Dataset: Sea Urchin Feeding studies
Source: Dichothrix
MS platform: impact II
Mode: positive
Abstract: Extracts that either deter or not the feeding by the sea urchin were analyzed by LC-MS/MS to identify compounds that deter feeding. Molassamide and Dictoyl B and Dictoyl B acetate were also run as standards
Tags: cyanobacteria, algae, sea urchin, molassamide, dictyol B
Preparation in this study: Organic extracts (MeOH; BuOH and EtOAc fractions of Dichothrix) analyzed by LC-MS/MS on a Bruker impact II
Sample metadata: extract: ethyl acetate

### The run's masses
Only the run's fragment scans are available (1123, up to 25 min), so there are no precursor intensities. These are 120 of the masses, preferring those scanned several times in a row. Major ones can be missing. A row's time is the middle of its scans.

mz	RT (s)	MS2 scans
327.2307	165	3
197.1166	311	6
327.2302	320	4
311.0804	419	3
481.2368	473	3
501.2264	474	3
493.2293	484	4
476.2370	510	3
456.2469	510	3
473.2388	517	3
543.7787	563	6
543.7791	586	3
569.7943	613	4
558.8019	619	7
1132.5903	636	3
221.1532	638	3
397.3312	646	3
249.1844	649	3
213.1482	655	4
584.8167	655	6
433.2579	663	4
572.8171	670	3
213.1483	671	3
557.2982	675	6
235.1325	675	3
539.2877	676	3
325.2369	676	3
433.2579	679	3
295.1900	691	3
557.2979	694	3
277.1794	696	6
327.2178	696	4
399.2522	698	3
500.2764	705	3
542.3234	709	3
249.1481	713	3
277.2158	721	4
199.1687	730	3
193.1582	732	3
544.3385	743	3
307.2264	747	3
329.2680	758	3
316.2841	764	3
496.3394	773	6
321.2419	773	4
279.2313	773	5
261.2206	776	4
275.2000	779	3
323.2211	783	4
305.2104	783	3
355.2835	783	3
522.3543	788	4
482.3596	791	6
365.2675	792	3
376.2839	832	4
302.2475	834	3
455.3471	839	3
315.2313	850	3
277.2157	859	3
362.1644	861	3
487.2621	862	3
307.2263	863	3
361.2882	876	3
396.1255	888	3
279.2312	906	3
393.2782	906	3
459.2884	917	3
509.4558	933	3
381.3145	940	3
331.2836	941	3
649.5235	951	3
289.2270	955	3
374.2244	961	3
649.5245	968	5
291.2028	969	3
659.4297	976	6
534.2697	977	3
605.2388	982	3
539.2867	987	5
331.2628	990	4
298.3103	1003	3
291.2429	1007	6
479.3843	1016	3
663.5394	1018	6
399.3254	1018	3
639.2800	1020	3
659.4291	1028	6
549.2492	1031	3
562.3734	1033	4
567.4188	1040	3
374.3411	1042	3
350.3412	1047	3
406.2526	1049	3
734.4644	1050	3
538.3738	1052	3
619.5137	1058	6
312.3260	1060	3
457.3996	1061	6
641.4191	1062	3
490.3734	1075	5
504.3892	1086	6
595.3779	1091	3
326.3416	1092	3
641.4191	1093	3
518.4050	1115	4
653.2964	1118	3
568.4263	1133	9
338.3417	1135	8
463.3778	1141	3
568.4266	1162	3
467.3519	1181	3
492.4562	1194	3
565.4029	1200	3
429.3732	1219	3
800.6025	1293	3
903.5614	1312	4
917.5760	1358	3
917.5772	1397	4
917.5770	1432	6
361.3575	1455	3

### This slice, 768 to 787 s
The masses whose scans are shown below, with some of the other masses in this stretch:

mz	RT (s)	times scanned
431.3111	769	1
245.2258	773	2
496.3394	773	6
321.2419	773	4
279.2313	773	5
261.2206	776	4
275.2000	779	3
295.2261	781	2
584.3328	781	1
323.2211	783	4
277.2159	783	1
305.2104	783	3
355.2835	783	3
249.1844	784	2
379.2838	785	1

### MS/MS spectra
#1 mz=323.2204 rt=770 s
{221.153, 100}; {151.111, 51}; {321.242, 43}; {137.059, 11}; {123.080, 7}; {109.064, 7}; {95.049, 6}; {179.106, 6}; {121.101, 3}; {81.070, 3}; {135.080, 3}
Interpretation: Likely formula C19H30O4 ([M+H]+, ion C19H31O4+). Confidence 0.70.
Structure candidates for C19H30O4 [M+H]+, most likely first: 0.46 Rapanone, CCCCCCCCCCCCCC1=C(O)C(=O)C=C(O)C1=O; 0.54 other
Fragment ions: 221.153 C14H21O2+; 179.106 C11H15O2+; 151.111 C10H15O+; 137.059 C8H9O2+; 123.080 C8H11O+; 109.064 C7H9O+; 95.049 C6H7O+

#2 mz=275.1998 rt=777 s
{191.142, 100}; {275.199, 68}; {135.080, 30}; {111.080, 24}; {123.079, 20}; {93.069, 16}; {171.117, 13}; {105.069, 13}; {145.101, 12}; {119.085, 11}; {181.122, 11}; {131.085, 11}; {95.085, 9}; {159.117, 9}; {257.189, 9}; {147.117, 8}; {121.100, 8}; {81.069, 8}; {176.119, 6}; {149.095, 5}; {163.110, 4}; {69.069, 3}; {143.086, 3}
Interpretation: The ion is C18H27O2+. Confidence 1.00.
Fragment ions: 275.199 C18H27O2+ (precursor); 257.189 C18H25O+; 191.142 C13H19O+; 181.122 C11H17O2+; 171.117 C13H15+; 159.117 C12H15+; 149.095 C10H13O+; 147.117 C11H15+; 145.101 C11H13+; 135.080 C9H11O+; 131.085 C10H11+; 123.079 C8H11O+; 121.100 C9H13+; 119.085 C9H11+; 111.080 C7H11O+; 105.069 C8H9+; 95.085 C7H11+; 93.069 C7H9+; 81.069 C6H9+

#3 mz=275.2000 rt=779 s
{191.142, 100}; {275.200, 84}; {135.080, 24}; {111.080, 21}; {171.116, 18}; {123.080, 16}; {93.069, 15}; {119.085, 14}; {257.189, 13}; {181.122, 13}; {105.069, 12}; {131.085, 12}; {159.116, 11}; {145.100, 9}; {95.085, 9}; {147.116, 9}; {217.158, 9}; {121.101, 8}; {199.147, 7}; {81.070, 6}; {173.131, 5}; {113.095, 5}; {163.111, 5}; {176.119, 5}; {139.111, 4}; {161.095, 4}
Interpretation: The ion is C18H27O2+. Confidence 1.00.
Fragment ions: 275.200 C18H27O2+ (precursor); 257.189 C18H25O+; 217.158 C15H21O+; 199.147 C15H19+; 191.142 C13H19O+; 181.122 C11H17O2+; 171.116 C13H15+; 163.111 C11H15O+; 159.116 C12H15+; 147.116 C11H15+; 139.111 C9H15O+; 135.080 C9H11O+; 131.085 C10H11+; 123.080 C8H11O+; 121.101 C9H13+; 119.085 C9H11+; 113.095 C7H13O+; 111.080 C7H11O+; 105.069 C8H9+; 95.085 C7H11+; 93.069 C7H9+; 81.070 C6H9+

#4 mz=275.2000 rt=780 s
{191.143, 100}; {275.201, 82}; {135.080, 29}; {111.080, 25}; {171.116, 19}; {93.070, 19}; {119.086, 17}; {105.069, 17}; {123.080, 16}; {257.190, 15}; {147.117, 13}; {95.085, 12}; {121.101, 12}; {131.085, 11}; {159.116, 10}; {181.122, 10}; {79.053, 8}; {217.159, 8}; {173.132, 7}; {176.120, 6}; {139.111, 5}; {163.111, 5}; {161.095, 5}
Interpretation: The ion is C18H27O2+. Confidence 1.00.
Fragment ions: 275.201 C18H27O2+ (precursor); 217.159 C15H21O+; 191.143 C13H19O+; 181.122 C11H17O2+; 173.132 C13H17+; 171.116 C13H15+; 163.111 C11H15O+; 161.095 C11H13O+; 159.116 C12H15+; 147.117 C11H15+; 139.111 C9H15O+; 135.080 C9H11O+; 131.085 C10H11+; 123.080 C8H11O+; 121.101 C9H13+; 119.086 C9H11+; 111.080 C7H11O+; 105.069 C8H9+; 95.085 C7H11+; 93.070 C7H9+

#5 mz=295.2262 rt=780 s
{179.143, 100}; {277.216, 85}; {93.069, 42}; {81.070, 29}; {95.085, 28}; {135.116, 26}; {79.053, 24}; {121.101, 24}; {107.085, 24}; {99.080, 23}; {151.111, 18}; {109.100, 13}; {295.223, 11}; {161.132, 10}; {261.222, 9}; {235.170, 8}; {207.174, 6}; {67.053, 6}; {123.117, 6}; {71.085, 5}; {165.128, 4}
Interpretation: Likely formula C18H30O3 ([M+H]+, ion C18H31O3+). Confidence 0.91.
Fragment ions: 295.223 C18H31O3+ (precursor); 277.216 C18H29O2+; 207.174 C14H23O+; 179.143 C12H19O+; 161.132 C12H17+; 151.111 C10H15O+; 135.116 C10H15+; 123.117 C9H15+; 121.101 C9H13+; 109.100 C8H13+; 107.085 C8H11+; 99.080 C6H11O+; 95.085 C7H11+; 93.069 C7H9+; 81.070 C6H9+; 79.053 C6H7+; 71.085 C5H11+; 67.053 C5H7+

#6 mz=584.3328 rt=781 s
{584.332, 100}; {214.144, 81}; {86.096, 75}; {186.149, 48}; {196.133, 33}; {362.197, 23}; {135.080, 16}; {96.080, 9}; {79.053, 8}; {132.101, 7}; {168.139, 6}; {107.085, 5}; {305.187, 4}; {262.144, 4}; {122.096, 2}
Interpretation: Small ions: 135.080 C9H11O+, 132.101 C6H14NO2+, 107.085 C8H11+, 96.080 C6H10N+, 86.096 C5H12N+, 79.053 C6H7+. No confident formula. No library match.

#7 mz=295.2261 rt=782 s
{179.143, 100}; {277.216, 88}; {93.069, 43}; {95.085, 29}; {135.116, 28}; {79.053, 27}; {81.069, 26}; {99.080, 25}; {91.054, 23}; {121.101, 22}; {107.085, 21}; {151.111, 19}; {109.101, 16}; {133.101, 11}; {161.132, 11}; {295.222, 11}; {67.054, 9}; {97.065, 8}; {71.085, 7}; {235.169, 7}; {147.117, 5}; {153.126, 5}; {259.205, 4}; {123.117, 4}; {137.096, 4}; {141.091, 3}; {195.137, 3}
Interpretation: Likely formula C18H30O3 ([M+H]+, ion C18H31O3+). Confidence 0.92.
Fragment ions: 277.216 C18H29O2+; 259.205 C18H27O+; 235.169 C15H23O2+; 179.143 C12H19O+; 161.132 C12H17+; 153.126 C10H17O+; 151.111 C10H15O+; 147.117 C11H15+; 137.096 C9H13O+; 135.116 C10H15+; 133.101 C10H13+; 123.117 C9H15+; 121.101 C9H13+; 109.101 C8H13+; 107.085 C8H11+; 99.080 C6H11O+; 97.065 C6H9O+; 95.085 C7H11+; 93.069 C7H9+; 91.054 C7H7+; 81.069 C6H9+; 79.053 C6H7+; 71.085 C5H11+; 67.054 C5H7+

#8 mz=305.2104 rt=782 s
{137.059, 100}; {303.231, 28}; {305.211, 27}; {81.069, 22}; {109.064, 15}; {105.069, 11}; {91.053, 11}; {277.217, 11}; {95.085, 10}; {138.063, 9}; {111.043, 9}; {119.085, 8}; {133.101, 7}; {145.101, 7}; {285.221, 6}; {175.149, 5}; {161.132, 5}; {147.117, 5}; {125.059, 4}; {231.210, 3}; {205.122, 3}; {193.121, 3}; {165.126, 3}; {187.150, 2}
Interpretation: This mass peaks at the same time as that of scan 1, and the two masses fit one molecule, C19H30O4, as [M+H]+ there and [M+H-H2O]+ here. So this ion is probably C19H29O3+.
Fragment ions: 305.211 C19H29O3+ (precursor); 161.132 C12H17+; 147.117 C11H15+; 145.101 C11H13+; 137.059 C8H9O2+; 133.101 C10H13+; 119.085 C9H11+; 111.043 C6H7O2+; 109.064 C7H9O+; 105.069 C8H9+; 95.085 C7H11+; 91.053 C7H7+; 81.069 C6H9+

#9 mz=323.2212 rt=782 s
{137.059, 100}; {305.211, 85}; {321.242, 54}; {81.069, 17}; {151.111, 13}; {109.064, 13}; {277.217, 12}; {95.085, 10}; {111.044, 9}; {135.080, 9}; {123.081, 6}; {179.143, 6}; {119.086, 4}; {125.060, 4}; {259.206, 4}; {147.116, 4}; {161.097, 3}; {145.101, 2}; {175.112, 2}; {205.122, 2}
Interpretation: Likely formula C19H30O4 ([M+H]+, ion C19H31O4+). Confidence 0.87.
Fragment ions: 305.211 C19H29O3+; 179.143 C12H19O+; 151.111 C10H15O+; 137.059 C8H9O2+; 135.080 C9H11O+; 125.060 C7H9O2+; 123.081 C8H11O+; 119.086 C9H11+; 111.044 C6H7O2+; 109.064 C7H9O+; 95.085 C7H11+; 81.069 C6H9+

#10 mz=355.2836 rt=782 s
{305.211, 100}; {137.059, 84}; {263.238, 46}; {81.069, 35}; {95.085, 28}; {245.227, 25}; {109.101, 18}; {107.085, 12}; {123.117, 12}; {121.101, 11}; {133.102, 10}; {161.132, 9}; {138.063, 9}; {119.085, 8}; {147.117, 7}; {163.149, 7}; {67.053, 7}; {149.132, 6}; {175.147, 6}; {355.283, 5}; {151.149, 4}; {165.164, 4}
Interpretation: The ion is C21H39O4+. Confidence 0.92.
Fragment ions: 355.283 C21H39O4+ (precursor); 175.147 C13H19+; 165.164 C12H21+; 161.132 C12H17+; 149.132 C11H17+; 147.117 C11H15+; 137.059 C8H9O2+; 133.102 C10H13+; 123.117 C9H15+; 121.101 C9H13+; 119.085 C9H11+; 109.101 C8H13+; 107.085 C8H11+; 95.085 C7H11+; 81.069 C6H9+; 67.053 C5H7+

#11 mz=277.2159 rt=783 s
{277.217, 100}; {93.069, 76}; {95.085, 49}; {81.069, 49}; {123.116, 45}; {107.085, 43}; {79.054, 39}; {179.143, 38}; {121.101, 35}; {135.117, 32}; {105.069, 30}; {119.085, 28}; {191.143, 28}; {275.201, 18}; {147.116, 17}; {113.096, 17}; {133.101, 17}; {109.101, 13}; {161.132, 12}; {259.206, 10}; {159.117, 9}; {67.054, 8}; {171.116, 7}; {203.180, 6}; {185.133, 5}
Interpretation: Appears at about the same time as scan 5, and the two masses fit one molecule, C18H30O3, as [M+H]+ there and [M+H-H2O]+ here. The ion is then C18H29O2+.
Fragment ions: 277.217 C18H29O2+ (precursor); 259.206 C18H27O+; 203.180 C15H23+; 191.143 C13H19O+; 179.143 C12H19O+; 161.132 C12H17+; 159.117 C12H15+; 147.116 C11H15+; 135.117 C10H15+; 133.101 C10H13+; 123.116 C9H15+; 121.101 C9H13+; 119.085 C9H11+; 113.096 C7H13O+; 109.101 C8H13+; 107.085 C8H11+; 105.069 C8H9+; 95.085 C7H11+; 93.069 C7H9+; 81.069 C6H9+; 79.054 C6H7+; 67.054 C5H7+

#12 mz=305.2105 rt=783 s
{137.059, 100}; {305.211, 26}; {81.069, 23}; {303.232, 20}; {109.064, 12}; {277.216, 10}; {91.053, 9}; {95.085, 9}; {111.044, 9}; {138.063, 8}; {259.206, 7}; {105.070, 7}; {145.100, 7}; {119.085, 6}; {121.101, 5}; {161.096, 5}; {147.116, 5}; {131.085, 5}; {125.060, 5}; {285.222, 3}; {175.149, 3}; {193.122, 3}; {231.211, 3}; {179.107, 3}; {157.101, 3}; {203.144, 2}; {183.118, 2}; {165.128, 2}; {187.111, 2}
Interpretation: This mass peaks at the same time as that of scan 1, and the two masses fit one molecule, C19H30O4, as [M+H]+ there and [M+H-H2O]+ here. That would make the ion C19H29O3+.
Fragment ions: 305.211 C19H29O3+ (precursor); 277.216 C18H29O2+; 259.206 C18H27O+; 161.096 C11H13O+; 147.116 C11H15+; 145.100 C11H13+; 137.059 C8H9O2+; 131.085 C10H11+; 125.060 C7H9O2+; 121.101 C9H13+; 119.085 C9H11+; 111.044 C6H7O2+; 109.064 C7H9O+; 105.070 C8H9+; 95.085 C7H11+; 91.053 C7H7+; 81.069 C6H9+

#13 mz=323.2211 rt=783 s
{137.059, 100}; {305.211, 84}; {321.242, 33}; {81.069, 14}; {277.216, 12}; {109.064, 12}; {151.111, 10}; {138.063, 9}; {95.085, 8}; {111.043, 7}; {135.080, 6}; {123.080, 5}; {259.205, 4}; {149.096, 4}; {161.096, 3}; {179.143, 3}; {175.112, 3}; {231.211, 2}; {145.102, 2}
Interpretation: Likely formula C19H30O4 ([M+H]+, ion C19H31O4+). Confidence 0.88.
Fragment ions: 305.211 C19H29O3+; 277.216 C18H29O2+; 259.205 C18H27O+; 151.111 C10H15O+; 137.059 C8H9O2+; 135.080 C9H11O+; 123.080 C8H11O+; 111.043 C6H7O2+; 109.064 C7H9O+; 95.085 C7H11+; 81.069 C6H9+

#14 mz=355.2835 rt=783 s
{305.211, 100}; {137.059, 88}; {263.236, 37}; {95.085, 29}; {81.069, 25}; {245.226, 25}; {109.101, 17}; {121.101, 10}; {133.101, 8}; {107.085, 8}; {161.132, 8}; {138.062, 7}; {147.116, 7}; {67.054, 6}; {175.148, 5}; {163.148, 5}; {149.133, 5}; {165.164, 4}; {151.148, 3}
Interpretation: The ion is C21H39O4+. Confidence 0.92.
Fragment ions: 263.236 C18H31O+; 245.226 C18H29+; 175.148 C13H19+; 165.164 C12H21+; 163.148 C12H19+; 161.132 C12H17+; 147.116 C11H15+; 137.059 C8H9O2+; 133.101 C10H13+; 121.101 C9H13+; 109.101 C8H13+; 107.085 C8H11+; 95.085 C7H11+; 81.069 C6H9+; 67.054 C5H7+

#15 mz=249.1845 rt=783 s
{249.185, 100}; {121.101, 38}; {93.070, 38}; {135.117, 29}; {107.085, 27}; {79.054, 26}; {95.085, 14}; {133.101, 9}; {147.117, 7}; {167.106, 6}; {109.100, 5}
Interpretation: The ion is C16H25O2+. Confidence 1.00.
Fragment ions: 249.185 C16H25O2+ (precursor); 167.106 C10H15O2+; 147.117 C11H15+; 135.117 C10H15+; 133.101 C10H13+; 121.101 C9H13+; 109.100 C8H13+; 107.085 C8H11+; 95.085 C7H11+; 93.070 C7H9+; 79.054 C6H7+

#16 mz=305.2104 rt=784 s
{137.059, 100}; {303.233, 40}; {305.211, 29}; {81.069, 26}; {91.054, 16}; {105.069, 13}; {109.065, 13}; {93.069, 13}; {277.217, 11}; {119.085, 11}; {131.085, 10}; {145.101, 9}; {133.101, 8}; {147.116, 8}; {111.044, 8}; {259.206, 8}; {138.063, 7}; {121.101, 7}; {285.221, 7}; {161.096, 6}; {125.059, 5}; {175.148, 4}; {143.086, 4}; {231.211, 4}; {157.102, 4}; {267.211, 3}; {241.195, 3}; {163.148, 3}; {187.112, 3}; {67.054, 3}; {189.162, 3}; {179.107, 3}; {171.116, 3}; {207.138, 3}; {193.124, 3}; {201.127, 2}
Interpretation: This mass peaks at the same time as that of scan 1, and together they fit one molecule, C19H30O4, as [M+H]+ there and [M+H-H2O]+ here. That would make the ion C19H29O3+.
Fragment ions: 305.211 C19H29O3+ (precursor); 175.148 C13H19+; 161.096 C11H13O+; 147.116 C11H15+; 145.101 C11H13+; 143.086 C11H11+; 137.059 C8H9O2+; 133.101 C10H13+; 131.085 C10H11+; 125.059 C7H9O2+; 121.101 C9H13+; 119.085 C9H11+; 111.044 C6H7O2+; 109.065 C7H9O+; 105.069 C8H9+; 93.069 C7H9+; 91.054 C7H7+; 81.069 C6H9+

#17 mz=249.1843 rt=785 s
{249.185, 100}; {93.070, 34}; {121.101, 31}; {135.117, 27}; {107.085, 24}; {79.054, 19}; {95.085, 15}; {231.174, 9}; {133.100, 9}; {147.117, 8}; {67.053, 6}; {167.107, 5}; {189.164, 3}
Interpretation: The ion is C16H25O2+. Confidence 1.00.
Fragment ions: 249.185 C16H25O2+ (precursor); 231.174 C16H23O+; 167.107 C10H15O2+; 147.117 C11H15+; 135.117 C10H15+; 133.100 C10H13+; 121.101 C9H13+; 107.085 C8H11+; 95.085 C7H11+; 93.070 C7H9+; 79.054 C6H7+; 67.053 C5H7+

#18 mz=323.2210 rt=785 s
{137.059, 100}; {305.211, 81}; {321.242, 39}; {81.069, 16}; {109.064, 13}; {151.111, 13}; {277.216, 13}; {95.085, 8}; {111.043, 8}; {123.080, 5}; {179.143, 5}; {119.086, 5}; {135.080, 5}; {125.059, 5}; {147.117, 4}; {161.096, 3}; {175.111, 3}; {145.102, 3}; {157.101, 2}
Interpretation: Likely formula C19H30O4 ([M+H]+, ion C19H31O4+). Confidence 0.88.
Fragment ions: 305.211 C19H29O3+; 277.216 C18H29O2+; 179.143 C12H19O+; 151.111 C10H15O+; 147.117 C11H15+; 137.059 C8H9O2+; 135.080 C9H11O+; 125.059 C7H9O2+; 123.080 C8H11O+; 119.086 C9H11+; 111.043 C6H7O2+; 109.064 C7H9O+; 95.085 C7H11+; 81.069 C6H9+

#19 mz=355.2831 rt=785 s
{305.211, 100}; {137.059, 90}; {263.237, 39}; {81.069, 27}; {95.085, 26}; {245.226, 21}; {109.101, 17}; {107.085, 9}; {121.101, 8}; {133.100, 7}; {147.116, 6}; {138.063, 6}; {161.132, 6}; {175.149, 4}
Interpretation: The ion is C21H39O4+. Confidence 0.92.
Fragment ions: 263.237 C18H31O+; 245.226 C18H29+; 175.149 C13H19+; 161.132 C12H17+; 147.116 C11H15+; 137.059 C8H9O2+; 133.100 C10H13+; 121.101 C9H13+; 109.101 C8H13+; 107.085 C8H11+; 95.085 C7H11+; 81.069 C6H9+

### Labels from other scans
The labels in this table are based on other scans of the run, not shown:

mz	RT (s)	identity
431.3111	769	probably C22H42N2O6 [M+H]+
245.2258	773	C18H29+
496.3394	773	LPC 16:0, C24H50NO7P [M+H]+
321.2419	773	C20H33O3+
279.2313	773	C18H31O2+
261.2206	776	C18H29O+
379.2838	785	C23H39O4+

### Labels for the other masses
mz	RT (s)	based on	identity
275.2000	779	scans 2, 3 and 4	C18H27O2+
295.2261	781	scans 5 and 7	probably C18H30O3 [M+H]+
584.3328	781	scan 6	unlabelled
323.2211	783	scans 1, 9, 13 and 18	probably C19H30O4 [M+H]+
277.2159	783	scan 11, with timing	probably [M+H-H2O]+ of the molecule that gives 295.2261 (C18H30O3)
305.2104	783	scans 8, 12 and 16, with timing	probably [M+H-H2O]+ of the molecule that gives 323.2211 (C19H30O4)
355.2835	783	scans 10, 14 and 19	C21H39O4+
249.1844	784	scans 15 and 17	C16H25O2+

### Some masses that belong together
- At 781 s, 2 masses probably come from one molecule, C18H30O3: 295.2261 [M+H]+ and 277.2159 [M+H-H2O]+.
- At 783 s, 2 masses probably come from one molecule, C19H30O4: 323.2211 [M+H]+ and 305.2104 [M+H-H2O]+.